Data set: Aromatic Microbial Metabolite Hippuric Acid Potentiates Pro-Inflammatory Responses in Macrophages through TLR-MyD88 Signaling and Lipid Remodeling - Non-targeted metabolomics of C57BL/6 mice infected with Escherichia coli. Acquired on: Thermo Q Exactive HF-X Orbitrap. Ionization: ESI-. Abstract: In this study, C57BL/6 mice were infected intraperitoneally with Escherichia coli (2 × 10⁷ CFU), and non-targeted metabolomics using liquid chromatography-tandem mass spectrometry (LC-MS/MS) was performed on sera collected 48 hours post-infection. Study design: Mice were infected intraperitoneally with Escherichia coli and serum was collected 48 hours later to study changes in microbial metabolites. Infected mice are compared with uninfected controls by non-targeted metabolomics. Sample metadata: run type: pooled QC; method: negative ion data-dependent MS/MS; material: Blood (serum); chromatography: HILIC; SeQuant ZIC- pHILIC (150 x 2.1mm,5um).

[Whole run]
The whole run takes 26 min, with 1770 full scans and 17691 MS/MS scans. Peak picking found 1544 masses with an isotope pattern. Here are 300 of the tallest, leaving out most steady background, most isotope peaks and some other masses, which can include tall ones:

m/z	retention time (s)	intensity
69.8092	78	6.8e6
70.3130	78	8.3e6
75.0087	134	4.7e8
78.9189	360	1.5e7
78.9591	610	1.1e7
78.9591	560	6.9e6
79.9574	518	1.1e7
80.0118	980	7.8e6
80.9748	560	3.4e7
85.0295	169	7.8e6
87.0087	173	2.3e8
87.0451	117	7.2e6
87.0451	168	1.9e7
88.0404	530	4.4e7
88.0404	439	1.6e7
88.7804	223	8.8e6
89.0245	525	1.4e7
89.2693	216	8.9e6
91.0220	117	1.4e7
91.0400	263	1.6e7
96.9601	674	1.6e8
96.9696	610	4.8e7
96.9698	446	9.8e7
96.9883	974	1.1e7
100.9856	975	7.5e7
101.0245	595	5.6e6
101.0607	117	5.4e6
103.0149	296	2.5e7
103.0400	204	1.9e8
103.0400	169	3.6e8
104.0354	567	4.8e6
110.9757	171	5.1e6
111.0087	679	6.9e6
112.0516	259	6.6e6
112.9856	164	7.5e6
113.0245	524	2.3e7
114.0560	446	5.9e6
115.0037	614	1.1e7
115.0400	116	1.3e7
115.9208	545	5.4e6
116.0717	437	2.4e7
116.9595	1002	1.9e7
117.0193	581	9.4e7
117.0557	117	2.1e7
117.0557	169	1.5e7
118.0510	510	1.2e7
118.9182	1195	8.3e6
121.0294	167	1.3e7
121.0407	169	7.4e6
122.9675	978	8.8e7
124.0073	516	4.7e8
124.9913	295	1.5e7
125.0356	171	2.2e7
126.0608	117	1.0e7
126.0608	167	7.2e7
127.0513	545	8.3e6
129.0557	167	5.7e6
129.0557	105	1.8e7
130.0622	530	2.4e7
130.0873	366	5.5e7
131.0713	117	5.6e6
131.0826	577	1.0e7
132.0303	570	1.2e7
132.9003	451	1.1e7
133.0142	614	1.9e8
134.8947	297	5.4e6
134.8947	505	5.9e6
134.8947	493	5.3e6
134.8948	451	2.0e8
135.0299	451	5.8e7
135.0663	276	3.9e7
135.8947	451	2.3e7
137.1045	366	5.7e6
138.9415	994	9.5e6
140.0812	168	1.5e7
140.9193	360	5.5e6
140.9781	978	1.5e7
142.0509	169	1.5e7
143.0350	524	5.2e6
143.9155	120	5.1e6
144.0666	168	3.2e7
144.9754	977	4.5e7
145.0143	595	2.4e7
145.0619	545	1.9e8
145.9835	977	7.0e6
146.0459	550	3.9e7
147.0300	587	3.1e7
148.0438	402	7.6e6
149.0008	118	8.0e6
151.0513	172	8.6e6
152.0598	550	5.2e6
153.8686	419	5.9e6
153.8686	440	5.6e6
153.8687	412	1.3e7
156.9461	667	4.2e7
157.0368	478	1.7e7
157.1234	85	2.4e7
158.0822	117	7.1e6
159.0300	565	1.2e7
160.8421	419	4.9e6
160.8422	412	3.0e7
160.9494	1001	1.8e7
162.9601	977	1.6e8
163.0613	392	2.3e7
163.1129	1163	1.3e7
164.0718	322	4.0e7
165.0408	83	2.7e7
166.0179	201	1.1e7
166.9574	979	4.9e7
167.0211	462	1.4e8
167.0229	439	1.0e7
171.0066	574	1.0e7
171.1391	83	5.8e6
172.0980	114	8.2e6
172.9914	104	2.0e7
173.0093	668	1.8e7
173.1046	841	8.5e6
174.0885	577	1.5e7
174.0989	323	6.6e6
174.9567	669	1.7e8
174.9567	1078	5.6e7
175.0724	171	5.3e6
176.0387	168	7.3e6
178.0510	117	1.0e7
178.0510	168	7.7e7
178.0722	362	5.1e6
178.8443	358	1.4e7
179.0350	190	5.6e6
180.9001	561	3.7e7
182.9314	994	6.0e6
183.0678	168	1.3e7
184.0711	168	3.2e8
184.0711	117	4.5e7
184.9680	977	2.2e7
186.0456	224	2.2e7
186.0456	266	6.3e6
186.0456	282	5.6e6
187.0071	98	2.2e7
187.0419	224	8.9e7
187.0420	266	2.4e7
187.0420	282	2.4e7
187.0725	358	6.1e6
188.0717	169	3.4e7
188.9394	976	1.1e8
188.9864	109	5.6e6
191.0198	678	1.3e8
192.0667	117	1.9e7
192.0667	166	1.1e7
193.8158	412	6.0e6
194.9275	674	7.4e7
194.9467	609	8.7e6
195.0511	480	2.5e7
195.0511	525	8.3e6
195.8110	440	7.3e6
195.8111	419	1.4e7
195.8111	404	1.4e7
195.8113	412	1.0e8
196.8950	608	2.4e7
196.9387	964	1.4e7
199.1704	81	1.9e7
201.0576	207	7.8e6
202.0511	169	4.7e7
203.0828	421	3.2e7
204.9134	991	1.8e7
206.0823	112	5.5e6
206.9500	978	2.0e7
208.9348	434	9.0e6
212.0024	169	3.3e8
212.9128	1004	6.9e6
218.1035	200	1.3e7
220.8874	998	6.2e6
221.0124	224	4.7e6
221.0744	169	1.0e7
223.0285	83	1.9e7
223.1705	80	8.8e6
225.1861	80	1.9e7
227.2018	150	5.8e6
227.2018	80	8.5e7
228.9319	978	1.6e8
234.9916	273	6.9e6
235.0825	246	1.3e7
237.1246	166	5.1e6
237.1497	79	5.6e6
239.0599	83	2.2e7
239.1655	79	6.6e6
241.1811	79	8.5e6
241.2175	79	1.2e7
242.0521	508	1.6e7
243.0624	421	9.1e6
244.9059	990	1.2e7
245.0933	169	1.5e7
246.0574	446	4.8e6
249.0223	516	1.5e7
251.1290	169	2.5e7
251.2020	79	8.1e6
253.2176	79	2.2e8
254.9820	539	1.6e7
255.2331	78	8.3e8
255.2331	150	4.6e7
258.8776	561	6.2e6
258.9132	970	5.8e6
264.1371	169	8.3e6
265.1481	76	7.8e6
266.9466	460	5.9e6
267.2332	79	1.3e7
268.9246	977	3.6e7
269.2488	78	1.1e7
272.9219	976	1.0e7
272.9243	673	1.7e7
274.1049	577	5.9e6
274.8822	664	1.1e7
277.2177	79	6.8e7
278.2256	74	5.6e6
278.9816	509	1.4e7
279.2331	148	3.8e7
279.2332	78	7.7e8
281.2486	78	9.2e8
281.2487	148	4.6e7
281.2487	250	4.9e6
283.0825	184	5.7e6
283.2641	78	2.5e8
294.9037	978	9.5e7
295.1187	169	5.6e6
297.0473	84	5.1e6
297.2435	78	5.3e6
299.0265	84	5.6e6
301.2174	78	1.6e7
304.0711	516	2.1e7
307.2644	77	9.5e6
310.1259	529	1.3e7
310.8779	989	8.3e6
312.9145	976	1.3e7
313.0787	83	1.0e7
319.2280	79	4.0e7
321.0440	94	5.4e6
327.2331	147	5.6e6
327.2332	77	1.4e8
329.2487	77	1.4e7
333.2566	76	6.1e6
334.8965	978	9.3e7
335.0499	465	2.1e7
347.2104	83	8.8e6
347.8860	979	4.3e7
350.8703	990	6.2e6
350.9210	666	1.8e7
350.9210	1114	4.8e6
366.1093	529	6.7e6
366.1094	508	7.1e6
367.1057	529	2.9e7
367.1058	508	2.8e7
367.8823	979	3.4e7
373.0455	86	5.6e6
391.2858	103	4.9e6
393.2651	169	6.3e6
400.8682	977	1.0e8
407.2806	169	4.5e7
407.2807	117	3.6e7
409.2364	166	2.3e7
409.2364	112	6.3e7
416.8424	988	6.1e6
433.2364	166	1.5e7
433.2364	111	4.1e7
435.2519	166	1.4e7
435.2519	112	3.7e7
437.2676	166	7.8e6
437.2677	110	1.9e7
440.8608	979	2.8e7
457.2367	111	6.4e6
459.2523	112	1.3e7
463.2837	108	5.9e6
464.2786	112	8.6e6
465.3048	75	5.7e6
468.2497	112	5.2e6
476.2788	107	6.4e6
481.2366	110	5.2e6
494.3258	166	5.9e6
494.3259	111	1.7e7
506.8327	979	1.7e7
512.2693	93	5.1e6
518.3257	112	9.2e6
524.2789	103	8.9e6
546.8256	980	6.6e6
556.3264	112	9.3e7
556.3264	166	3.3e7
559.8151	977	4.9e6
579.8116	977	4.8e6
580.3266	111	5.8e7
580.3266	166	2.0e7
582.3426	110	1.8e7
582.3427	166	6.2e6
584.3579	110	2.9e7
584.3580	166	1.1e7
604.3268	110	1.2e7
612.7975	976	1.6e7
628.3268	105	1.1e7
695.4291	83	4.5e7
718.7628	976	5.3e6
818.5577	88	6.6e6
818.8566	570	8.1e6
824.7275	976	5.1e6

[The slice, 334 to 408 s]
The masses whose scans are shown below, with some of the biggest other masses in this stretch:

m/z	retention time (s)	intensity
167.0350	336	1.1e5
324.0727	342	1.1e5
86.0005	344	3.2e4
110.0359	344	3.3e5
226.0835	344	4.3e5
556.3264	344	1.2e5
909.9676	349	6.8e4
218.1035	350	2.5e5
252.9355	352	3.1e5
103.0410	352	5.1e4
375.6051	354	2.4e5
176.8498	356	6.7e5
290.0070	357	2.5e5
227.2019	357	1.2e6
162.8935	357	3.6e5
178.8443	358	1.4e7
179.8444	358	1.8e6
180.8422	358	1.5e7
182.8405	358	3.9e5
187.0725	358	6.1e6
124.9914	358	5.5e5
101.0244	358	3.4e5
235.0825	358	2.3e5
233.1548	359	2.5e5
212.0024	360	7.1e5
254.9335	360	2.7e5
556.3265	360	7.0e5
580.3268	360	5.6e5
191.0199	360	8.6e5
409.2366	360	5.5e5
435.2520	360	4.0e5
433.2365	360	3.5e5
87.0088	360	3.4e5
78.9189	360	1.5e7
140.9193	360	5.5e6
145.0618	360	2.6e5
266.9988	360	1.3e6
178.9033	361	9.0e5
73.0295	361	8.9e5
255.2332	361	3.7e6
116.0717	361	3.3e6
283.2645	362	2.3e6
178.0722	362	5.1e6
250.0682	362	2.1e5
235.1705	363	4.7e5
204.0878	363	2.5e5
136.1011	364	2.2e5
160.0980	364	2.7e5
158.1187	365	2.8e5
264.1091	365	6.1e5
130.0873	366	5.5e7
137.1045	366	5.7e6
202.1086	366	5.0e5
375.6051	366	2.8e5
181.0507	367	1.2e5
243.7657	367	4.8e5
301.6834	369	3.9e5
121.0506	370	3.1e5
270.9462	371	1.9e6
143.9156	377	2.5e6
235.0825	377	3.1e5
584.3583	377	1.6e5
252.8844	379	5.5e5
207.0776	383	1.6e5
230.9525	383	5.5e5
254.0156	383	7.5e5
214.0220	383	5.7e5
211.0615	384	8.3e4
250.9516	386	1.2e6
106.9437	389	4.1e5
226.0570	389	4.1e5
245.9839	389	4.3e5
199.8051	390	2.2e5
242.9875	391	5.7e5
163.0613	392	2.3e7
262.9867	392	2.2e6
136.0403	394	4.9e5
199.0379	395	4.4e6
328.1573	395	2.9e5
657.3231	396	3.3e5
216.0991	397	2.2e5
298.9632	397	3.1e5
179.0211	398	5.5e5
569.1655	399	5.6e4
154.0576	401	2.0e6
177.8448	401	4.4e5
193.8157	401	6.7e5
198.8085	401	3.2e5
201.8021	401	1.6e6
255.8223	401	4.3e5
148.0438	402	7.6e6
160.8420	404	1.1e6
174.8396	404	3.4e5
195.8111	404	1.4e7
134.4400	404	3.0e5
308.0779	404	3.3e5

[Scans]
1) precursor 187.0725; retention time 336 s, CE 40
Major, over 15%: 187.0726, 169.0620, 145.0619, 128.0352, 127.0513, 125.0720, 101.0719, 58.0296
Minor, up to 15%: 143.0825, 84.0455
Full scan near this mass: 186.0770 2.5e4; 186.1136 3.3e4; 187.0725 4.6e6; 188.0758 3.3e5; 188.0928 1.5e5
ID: [M-H]- of Aceglutamide (C7H12N2O4); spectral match. C(CC(NC(C)=O)C(=O)O)C(N)=O. (Carboxylic acids and derivatives).
Fragment ions:
  58.0296 C2H4NO- loss of C5H7NO3
  84.0455 C4H6NO- loss of C3H5NO3
  101.0719 C4H9N2O- loss of C3H2O3
  125.0720 C6H9N2O- loss of CH2O3
  127.0513 C5H7N2O2- loss of C2H4O2
  128.0352 C5H6NO3- loss of C2H5NO
  143.0825 C6H11N2O2- loss of CO2
  145.0619 C5H9N2O3- loss of C2H2O
  169.0620 C7H9N2O3- loss of H2O
  187.0726 C7H11N2O4- precursor

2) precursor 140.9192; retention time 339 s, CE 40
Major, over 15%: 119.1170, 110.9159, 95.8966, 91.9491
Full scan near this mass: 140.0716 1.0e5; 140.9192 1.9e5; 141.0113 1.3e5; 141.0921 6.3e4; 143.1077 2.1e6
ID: Likely inorganic or metal-containing ion. The spectrum may be mixed.

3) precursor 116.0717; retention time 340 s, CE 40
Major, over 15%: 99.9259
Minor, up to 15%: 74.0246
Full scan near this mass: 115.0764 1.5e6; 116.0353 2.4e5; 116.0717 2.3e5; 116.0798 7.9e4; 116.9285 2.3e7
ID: The ion is C5H10NO2-. A better scan would help confirm this. Some main peaks are unassigned, so the spectrum may be mixed. The spectrum may be mixed.

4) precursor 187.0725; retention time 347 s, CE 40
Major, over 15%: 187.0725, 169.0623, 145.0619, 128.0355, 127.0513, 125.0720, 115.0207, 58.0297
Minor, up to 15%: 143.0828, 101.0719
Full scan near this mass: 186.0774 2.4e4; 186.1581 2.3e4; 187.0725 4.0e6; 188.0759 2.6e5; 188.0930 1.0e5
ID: [M-H]-, C7H12N2O4, CC(=O)NC(CCC(N)=O)C(=O)O, Aceglutamide [level 2]. Compound class: Organic acids and derivatives / Carboxylic acids and derivatives.
Fragment ions:
  58.0297 C2H4NO- loss of C5H7NO3
  101.0719 C4H9N2O- loss of C3H2O3
  125.0720 C6H9N2O- loss of CH2O3
  127.0513 C5H7N2O2- loss of C2H4O2
  128.0355 C5H6NO3- loss of C2H5NO
  143.0828 C6H11N2O2- loss of CO2
  145.0619 C5H9N2O3- loss of C2H2O
  169.0623 C7H9N2O3- loss of H2O
  187.0725 C7H11N2O4- precursor

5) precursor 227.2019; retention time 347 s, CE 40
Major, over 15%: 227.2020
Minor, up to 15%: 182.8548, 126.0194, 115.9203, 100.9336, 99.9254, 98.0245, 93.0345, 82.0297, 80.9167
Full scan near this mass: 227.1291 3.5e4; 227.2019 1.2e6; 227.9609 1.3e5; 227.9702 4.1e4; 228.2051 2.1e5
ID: Tentative composition C14H27O2-. A better scan would help confirm this.

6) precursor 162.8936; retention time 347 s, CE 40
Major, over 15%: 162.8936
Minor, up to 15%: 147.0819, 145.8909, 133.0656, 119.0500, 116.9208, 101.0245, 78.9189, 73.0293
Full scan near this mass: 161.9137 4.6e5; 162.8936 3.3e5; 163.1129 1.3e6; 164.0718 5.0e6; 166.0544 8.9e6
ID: No annotation. The spectrum may be mixed.

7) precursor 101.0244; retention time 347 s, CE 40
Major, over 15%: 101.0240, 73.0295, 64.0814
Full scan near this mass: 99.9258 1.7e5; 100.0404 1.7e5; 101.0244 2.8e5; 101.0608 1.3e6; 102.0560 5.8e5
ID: The ion is C4H5O3-. A better scan would help confirm this. The spectrum may be mixed.
Fragment ions:
  73.0295 C3H5O2- loss of CO
  101.0240 C4H5O3- precursor

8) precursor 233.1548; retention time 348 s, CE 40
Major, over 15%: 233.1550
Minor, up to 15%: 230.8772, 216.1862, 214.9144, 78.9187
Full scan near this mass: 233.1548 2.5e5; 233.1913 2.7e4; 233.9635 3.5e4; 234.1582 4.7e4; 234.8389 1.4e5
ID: Tentative composition C15H21O2-.

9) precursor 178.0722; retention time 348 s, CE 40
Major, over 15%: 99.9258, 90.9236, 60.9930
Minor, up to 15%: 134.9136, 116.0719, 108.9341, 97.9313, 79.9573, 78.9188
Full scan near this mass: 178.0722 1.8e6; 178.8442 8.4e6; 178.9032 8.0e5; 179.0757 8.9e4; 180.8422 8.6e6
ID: Tentative composition C6H12NO5-. Some main peaks are unassigned, so the spectrum may be mixed.

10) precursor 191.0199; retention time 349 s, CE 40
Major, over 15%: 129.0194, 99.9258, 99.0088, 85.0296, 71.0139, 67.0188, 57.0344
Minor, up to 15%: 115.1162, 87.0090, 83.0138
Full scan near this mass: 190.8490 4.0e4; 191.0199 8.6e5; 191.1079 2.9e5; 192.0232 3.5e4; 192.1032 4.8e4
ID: Tentatively Citric acid, O=C(O)CC(O)(CC(=O)O)C(=O)O (C6H8O7, [M-H]-).
Candidates for C6H8O7 [M-H]-, with the chance of each:
  65% Citric acid, O=C(O)CC(O)(CC(=O)O)C(=O)O
  5% Glucaro-1,4-lactone, O=C1OC(C(O)C(=O)O)C(O)C1O
  30% not listed
Fragment ions:
  57.0344 C3H5O- loss of C3H2O6
  67.0188 C4H3O- loss of C2H4O6
  71.0139 C3H3O2- loss of C3H4O5
  83.0138 C4H3O2- loss of C2H4O5
  85.0296 C4H5O2- loss of C2H2O5
  87.0090 C3H3O3- loss of C3H4O4
  99.0088 C4H3O3- loss of C2H4O4
  129.0194 C5H5O4- loss of CH2O3

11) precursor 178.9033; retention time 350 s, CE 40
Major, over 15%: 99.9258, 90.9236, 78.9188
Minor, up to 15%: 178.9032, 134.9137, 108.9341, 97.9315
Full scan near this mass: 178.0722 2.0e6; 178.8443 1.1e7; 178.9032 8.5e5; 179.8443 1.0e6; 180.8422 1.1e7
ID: Likely inorganic or metal-containing ion. The spectrum may be mixed.

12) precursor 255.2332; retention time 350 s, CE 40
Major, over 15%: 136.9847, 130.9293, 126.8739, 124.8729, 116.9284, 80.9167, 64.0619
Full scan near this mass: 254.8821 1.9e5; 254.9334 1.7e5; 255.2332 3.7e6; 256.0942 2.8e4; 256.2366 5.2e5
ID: Tentative composition C16H31O2-. Some main peaks are unassigned, so the spectrum may be mixed.

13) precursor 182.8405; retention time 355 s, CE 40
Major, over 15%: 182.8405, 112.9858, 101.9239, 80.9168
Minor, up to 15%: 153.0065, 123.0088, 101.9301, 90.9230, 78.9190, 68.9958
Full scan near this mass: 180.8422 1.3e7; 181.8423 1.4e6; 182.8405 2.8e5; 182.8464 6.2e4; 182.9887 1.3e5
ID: Likely inorganic or metal-containing ion. The spectrum may be mixed.

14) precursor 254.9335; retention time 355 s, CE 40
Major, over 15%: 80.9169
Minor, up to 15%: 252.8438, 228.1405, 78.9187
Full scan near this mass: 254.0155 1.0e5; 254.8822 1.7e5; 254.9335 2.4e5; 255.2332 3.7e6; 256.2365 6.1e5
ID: Likely inorganic or metal-containing ion. The spectrum may be mixed.

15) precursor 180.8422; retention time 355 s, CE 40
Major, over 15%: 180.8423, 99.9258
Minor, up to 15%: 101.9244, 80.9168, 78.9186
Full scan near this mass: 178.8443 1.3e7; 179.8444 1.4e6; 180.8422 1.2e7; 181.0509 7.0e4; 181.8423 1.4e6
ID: Likely inorganic or metal-containing ion.

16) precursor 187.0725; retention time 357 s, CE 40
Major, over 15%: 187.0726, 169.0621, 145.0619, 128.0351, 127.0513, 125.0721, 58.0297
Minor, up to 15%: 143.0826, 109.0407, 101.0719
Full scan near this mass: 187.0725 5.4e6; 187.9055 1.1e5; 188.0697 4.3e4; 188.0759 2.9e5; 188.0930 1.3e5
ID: C7H12N2O4, seen as [M-H]-. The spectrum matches Aceglutamide, CC(=O)NC(CCC(N)=O)C(=O)O (MSI level 2). Belongs to Carboxylic acids and derivatives.
Fragment ions:
  58.0297 C2H4NO- loss of C5H7NO3
  101.0719 C4H9N2O- loss of C3H2O3
  109.0407 C5H5N2O- loss of C2H6O3
  125.0721 C6H9N2O- loss of CH2O3
  127.0513 C5H7N2O2- loss of C2H4O2
  128.0351 C5H6NO3- loss of C2H5NO
  143.0826 C6H11N2O2- loss of CO2
  145.0619 C5H9N2O3- loss of C2H2O
  169.0621 C7H9N2O3- loss of H2O
  187.0726 C7H11N2O4- precursor

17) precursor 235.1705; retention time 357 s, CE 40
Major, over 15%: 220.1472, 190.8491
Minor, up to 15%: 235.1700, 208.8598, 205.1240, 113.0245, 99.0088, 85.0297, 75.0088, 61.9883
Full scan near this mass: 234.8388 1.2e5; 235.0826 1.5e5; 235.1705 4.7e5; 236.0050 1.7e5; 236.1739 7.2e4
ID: C15H23O2-; most likely C15H24O2 as [M-H]-. No structure assigned. A better scan would help confirm this.
Candidates for C15H24O2 [M-H]-, with the chance of each:
  35% 2,6-di-tert-butyl-4-methoxyphenol, COc1cc(C(C)(C)C)c(O)c(C(C)(C)C)c1
  26% 2,5-Di-tert-butyl-4-methoxyphenol, COc1cc(C(C)(C)C)c(O)cc1C(C)(C)C
  4% 3,5-ditert-butyl-4-methoxyphenol, COc1c(C(C)(C)C)cc(O)cc1C(C)(C)C
  4% 2,3-ditert-butyl-4-methoxyphenol, COc1ccc(O)c(C(C)(C)C)c1C(C)(C)C
  31% not listed
Fragment ions:
  85.0297 C4H5O2- loss of C11H18
  205.1240 C13H17O2- loss of C2H6
  220.1472 C14H20O2-•
  235.1700 C15H23O2- precursor

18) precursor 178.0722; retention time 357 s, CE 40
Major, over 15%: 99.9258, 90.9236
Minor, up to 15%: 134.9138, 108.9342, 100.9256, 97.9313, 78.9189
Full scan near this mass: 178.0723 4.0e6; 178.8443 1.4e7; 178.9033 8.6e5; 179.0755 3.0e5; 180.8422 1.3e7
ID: Tentative composition C6H12NO5-. Some main peaks are unassigned, so the spectrum may be mixed.

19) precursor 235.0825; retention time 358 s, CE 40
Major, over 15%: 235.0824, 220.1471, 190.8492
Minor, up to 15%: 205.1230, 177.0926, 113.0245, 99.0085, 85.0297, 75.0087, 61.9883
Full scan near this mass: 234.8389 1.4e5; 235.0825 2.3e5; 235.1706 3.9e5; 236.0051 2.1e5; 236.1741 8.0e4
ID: Tentative composition C9H15O7-. The call may need more than this one scan. Some main peaks are unassigned, so the spectrum may be mixed. The spectrum may be mixed.

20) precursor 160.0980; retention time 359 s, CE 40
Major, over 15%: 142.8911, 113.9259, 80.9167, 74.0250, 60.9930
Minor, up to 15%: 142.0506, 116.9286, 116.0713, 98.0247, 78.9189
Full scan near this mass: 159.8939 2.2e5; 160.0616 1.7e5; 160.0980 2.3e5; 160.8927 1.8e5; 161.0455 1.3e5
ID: C7H14NO3-; most likely C7H15NO3 as [M-H]-. No structure assigned. The spectrum may be mixed.
Fragment ions:
  60.9930 CHO3- loss of C6H13N
  74.0250 C2H4NO2- loss of C5H10O
  98.0247 C4H4NO2-
  116.0713 C5H10NO2- loss of C2H4O

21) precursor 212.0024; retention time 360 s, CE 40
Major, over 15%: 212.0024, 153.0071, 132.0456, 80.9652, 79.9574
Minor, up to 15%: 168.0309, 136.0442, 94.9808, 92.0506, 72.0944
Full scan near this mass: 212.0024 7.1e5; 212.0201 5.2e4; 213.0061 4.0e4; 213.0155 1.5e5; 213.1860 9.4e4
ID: [M-H]- of C8H7NO4S, probably Indoxyl sulfate, O=S(=O)(O)Oc1c[nH]c2ccccc12. Class: Organic sulfuric acids and derivatives.
Candidates for C8H7NO4S [M-H]-, with the chance of each:
  72% Indoxyl sulfate, O=S(=O)(O)Oc1c[nH]c2ccccc12
  3% 3-hydroxyindole-1-sulfonic acid, O=S(=O)(O)n1cc(O)c2ccccc21
  25% not listed
Fragment ions:
  80.9652 HO3S- loss of C8H5NO
  92.0506 C6H6N- loss of C2O4S
  132.0456 C8H6NO- (piece *Oc1c[nH]c2ccccc12)
  168.0309 C7H6NO4- loss of CS
  212.0024 C8H6NO4S- precursor

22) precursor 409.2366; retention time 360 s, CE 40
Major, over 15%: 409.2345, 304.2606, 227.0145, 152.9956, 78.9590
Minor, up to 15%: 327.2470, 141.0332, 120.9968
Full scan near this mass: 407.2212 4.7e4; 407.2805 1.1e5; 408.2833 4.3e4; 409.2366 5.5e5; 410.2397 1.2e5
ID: A weak lead: LPA 16:0, C19H39O7P, [M-H]-.
Fragment ions:
  78.9590 O3P-
  141.0332 C3H10O4P-
  152.9956 C3H6O5P-
  409.2345 C19H38O7P- precursor

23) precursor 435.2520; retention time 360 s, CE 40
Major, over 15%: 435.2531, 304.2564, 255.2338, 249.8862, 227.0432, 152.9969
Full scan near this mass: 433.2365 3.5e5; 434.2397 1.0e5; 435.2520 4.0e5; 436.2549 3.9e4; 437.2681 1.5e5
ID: A weak lead: LPA 18:1, C21H41O7P, [M-H]-.

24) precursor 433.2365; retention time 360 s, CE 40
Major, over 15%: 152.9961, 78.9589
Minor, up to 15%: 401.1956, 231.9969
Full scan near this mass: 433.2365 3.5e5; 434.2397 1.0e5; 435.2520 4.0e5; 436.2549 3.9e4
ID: Probably LPA 18:2, C21H39O7P, as [M-H]-.
Fragment ions:
  78.9589 O3P-
  152.9961 C3H6O5P-

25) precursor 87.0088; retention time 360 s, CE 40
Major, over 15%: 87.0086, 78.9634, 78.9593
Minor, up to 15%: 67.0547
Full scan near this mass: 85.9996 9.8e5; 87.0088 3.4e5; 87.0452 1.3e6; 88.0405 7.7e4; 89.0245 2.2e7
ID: Tentative composition C3H3O3-. May be an in-source fragment. The spectrum may be mixed.

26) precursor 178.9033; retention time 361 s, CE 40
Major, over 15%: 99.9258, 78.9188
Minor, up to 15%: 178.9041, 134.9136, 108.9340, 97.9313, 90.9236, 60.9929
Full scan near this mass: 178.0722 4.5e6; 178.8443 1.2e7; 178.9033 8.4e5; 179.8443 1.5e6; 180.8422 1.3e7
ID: Likely inorganic or metal-containing ion. The spectrum may be mixed.

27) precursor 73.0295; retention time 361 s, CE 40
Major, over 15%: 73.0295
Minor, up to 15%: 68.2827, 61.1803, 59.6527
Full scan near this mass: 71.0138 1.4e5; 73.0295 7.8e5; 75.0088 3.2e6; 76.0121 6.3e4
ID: The ion is C3H5O2-. May be an in-source fragment.

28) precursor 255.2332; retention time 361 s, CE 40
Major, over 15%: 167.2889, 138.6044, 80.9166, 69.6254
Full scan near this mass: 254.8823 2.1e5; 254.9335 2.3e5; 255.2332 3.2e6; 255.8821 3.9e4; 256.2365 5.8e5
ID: Tentative composition C16H31O2-. A better scan would help confirm this. Some main peaks are unassigned, so the spectrum may be mixed.

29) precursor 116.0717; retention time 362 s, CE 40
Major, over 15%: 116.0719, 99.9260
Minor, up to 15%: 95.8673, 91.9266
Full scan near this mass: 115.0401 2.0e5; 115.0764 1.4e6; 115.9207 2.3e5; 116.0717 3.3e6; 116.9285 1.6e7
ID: Tentative composition C5H10NO2-.

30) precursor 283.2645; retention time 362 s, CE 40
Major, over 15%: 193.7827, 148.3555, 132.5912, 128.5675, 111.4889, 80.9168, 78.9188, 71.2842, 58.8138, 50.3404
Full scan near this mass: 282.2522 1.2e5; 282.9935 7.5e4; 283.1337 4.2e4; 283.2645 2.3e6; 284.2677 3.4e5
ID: Tentative composition C18H35O2-. Some main peaks are unassigned, so the spectrum may be mixed.

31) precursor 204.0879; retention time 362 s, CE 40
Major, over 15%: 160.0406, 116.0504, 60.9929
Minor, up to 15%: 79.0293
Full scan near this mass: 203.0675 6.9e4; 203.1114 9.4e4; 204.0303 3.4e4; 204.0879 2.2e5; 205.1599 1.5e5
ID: Tentative composition C8H14NO5-.

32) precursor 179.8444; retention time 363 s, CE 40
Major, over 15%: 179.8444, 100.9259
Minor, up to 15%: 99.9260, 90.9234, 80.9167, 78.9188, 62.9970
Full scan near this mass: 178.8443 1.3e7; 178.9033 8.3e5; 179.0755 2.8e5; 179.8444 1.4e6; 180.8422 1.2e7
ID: Likely inorganic or metal-containing ion.

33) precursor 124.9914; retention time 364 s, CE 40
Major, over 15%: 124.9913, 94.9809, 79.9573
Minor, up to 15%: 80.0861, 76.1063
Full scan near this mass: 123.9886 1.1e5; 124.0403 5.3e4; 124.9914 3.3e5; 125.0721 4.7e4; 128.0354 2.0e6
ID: C2H5O4S-; most likely C2H6O4S as [M-H]-. No structure assigned.
Candidates for C2H6O4S [M-H]-, with the chance of each:
  37% Isethionic acid, O=S(=O)(O)CCO
  63% not listed
Fragment ions:
  94.9809 CH3O3S- loss of CH2O
  124.9913 C2H5O4S- precursor

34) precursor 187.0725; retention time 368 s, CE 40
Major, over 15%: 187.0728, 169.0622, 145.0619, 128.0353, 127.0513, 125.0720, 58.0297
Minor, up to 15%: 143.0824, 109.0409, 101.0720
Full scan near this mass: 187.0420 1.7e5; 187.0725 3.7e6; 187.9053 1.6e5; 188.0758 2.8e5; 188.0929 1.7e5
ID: Neutral formula C7H12N2O4 ([M-H]-); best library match Aceglutamide, SMILES CC(=O)NC(CCC(N)=O)C(=O)O. Belongs to Carboxylic acids and derivatives.
Fragment ions:
  58.0297 C2H4NO- loss of C5H7NO3
  101.0720 C4H9N2O- loss of C3H2O3
  109.0409 C5H5N2O- loss of C2H6O3
  125.0720 C6H9N2O- loss of CH2O3
  127.0513 C5H7N2O2- loss of C2H4O2
  128.0353 C5H6NO3- loss of C2H5NO
  143.0824 C6H11N2O2- loss of CO2
  145.0619 C5H9N2O3- loss of C2H2O
  169.0622 C7H9N2O3- loss of H2O
  187.0728 C7H11N2O4- precursor

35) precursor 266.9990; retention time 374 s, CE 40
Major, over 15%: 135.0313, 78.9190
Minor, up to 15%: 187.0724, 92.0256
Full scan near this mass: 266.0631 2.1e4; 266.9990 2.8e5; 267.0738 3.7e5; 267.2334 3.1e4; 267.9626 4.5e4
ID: Unassigned. The spectrum may be mixed.

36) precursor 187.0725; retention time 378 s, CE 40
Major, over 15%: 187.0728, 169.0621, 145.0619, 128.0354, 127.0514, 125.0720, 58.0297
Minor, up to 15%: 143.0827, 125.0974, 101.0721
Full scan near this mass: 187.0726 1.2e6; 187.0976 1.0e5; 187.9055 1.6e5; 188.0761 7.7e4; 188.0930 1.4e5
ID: Level 2: Aceglutamide | C7H12N2O4 | [M-H]- | CC(=O)NC(CCC(N)=O)C(=O)O. Compound class: Organic acids and derivatives > Carboxylic acids and derivatives.
Fragment ions:
  58.0297 C2H4NO- loss of C5H7NO3
  101.0721 C4H9N2O- loss of C3H2O3
  125.0720 C6H9N2O- loss of CH2O3
  127.0514 C5H7N2O2- loss of C2H4O2
  128.0354 C5H6NO3- loss of C2H5NO
  143.0827 C6H11N2O2- loss of CO2
  145.0619 C5H9N2O3- loss of C2H2O
  169.0621 C7H9N2O3- loss of H2O
  187.0728 C7H11N2O4- precursor

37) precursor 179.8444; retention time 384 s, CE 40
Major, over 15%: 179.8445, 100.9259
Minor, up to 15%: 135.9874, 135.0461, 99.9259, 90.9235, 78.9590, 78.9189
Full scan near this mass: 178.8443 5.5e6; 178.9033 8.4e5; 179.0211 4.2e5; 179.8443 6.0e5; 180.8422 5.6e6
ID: Likely inorganic or metal-containing ion.

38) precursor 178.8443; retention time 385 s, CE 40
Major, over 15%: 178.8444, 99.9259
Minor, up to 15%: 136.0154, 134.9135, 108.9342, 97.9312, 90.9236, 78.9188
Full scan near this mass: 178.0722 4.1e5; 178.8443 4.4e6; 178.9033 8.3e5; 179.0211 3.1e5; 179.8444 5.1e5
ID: Likely inorganic or metal-containing ion.

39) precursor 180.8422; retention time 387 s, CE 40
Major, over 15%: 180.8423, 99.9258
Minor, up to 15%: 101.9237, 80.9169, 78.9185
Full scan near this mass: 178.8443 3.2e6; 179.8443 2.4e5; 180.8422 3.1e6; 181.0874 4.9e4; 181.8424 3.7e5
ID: Likely inorganic or metal-containing ion.

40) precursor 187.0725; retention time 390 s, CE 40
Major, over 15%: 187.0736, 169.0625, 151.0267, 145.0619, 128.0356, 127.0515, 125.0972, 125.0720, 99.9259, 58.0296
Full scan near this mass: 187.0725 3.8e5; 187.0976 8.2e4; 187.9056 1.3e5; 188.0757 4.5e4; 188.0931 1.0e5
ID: [M-H]- of C7H12N2O4. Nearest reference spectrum Aceglutamide, CC(=O)NC(CCC(N)=O)C(=O)O; the fit is partial, so an isomer is as likely. Class: Carboxylic acids and derivatives.
Fragment ions:
  58.0296 C2H4NO- loss of C5H7NO3
  125.0720 C6H9N2O- loss of CH2O3
  127.0515 C5H7N2O2- loss of C2H4O2
  128.0356 C5H6NO3- loss of C2H5NO
  145.0619 C5H9N2O3- loss of C2H2O
  169.0625 C7H9N2O3- loss of H2O
  187.0736 C7H11N2O4- precursor

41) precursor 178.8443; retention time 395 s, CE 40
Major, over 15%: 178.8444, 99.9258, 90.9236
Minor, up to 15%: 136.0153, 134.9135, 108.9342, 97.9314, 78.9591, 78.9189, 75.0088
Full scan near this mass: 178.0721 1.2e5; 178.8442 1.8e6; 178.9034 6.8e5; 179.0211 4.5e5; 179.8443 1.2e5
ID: Likely inorganic or metal-containing ion.

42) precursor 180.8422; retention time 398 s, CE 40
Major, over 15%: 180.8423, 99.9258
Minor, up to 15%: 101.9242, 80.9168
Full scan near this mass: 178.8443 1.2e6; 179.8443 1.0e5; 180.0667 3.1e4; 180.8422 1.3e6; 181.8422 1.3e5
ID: Likely inorganic or metal-containing ion.

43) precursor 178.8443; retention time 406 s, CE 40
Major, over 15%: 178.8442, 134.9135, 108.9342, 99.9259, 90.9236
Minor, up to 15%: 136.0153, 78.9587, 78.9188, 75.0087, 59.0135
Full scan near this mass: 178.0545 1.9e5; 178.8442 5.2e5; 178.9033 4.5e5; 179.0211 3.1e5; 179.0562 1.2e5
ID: Likely inorganic or metal-containing ion. The spectrum may be mixed.

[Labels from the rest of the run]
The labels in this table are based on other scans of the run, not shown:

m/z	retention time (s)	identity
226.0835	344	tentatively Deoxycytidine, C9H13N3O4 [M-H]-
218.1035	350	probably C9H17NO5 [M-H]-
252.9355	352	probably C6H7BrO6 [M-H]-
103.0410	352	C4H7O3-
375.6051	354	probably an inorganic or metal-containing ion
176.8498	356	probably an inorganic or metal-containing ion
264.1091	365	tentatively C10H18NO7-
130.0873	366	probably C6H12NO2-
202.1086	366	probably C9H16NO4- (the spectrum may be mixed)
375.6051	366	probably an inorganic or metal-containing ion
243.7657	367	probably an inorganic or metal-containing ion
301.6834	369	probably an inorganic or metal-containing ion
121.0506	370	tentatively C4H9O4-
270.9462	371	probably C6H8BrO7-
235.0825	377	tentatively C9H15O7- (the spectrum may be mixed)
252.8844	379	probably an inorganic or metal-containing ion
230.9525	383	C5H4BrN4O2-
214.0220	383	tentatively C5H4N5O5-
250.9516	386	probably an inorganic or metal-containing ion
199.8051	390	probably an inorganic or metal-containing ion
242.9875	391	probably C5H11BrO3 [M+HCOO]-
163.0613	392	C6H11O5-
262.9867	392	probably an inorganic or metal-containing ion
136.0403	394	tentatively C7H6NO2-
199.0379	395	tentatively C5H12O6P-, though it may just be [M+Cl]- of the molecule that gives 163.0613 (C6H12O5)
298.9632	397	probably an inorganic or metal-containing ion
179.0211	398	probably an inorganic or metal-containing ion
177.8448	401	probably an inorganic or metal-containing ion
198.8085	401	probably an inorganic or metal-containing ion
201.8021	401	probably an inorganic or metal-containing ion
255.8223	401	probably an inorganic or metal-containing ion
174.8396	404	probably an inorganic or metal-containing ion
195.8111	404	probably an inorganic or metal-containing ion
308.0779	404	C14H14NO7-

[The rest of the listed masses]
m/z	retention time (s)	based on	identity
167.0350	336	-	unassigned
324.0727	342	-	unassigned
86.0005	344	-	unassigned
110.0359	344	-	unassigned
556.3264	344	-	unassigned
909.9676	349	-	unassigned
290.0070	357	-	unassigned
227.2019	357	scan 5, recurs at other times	tentatively C14H27O2- (perhaps background, or a peak's tail)
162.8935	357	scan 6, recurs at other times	unassigned (perhaps background, or a peak's tail)
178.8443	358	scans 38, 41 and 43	probably an inorganic or metal-containing ion
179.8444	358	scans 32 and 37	probably an inorganic or metal-containing ion
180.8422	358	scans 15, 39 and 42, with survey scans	probably an isotope peak of 178.8443
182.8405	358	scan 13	probably an inorganic or metal-containing ion
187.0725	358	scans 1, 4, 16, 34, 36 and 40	putatively Aceglutamide, C7H12N2O4 [M-H]-
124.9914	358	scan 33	probably C2H6O4S [M-H]-
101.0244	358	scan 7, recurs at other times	probably C4H5O3- (the spectrum may be mixed) (perhaps background, or a peak's tail)
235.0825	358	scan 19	tentatively C9H15O7- (the spectrum may be mixed)
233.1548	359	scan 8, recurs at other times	tentatively C15H21O2- (perhaps background, or a peak's tail)
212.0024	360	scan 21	likely Indoxyl sulfate, C8H7NO4S [M-H]-
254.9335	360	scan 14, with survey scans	probably an isotope peak of 252.9355
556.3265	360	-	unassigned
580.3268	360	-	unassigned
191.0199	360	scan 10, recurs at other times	tentatively Citric acid, C6H8O7 [M-H]- (perhaps background, or a peak's tail)
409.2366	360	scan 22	tentatively LPA 16:0, C19H39O7P [M-H]-
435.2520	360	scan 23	tentatively LPA 18:1, C21H41O7P [M-H]-
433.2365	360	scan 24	likely LPA 18:2, C21H39O7P [M-H]-
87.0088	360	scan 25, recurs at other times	tentatively C3H3O3- (the spectrum may be mixed) (perhaps background, or a peak's tail)
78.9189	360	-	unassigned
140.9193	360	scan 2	probably an inorganic or metal-containing ion
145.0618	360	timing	probably an in-source fragment of the molecule that gives 187.0725 (putatively Aceglutamide)
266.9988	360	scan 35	unassigned
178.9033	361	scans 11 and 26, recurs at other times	probably an inorganic or metal-containing ion (perhaps background, or a peak's tail)
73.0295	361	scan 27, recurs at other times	probably C3H5O2- (perhaps background, or a peak's tail)
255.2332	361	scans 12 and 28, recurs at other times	tentatively C16H31O2- (the spectrum may be mixed) (perhaps background, or a peak's tail)
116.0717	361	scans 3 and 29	probably C5H10NO2- (the spectrum may be mixed)
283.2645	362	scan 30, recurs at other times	tentatively C18H35O2- (the spectrum may be mixed) (perhaps background, or a peak's tail)
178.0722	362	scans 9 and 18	tentatively C6H12NO5- (the spectrum may be mixed)
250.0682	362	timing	probably [M+NO3]- of the molecule that gives 187.0725 (putatively Aceglutamide)
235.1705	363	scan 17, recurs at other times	probably C15H24O2 [M-H]- (perhaps background, or a peak's tail)
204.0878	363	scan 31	tentatively C8H14NO5-
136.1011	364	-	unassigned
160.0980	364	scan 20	probably C7H15NO3 [M-H]- (the spectrum may be mixed)
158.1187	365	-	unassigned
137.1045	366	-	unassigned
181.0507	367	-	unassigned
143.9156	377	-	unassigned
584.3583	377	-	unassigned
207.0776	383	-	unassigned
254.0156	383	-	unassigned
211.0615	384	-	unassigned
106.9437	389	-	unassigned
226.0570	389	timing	probably [M+NO3]- of the molecule that gives 163.0613 (C6H12O5)
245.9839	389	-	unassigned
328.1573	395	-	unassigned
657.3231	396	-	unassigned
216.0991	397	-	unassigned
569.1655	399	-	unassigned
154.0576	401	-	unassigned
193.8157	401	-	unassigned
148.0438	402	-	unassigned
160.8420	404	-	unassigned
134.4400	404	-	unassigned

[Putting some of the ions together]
- At 358 s, 3 masses probably come from one molecule, putatively Aceglutamide (C7H12N2O4): 187.0725 [M-H]-, 250.0682 [M+NO3]- and 145.0618 fragment.
- At 392 s, 2 masses probably come from one molecule, C6H12O5: 163.0613 [M-H]- and 226.0570 [M+NO3]-.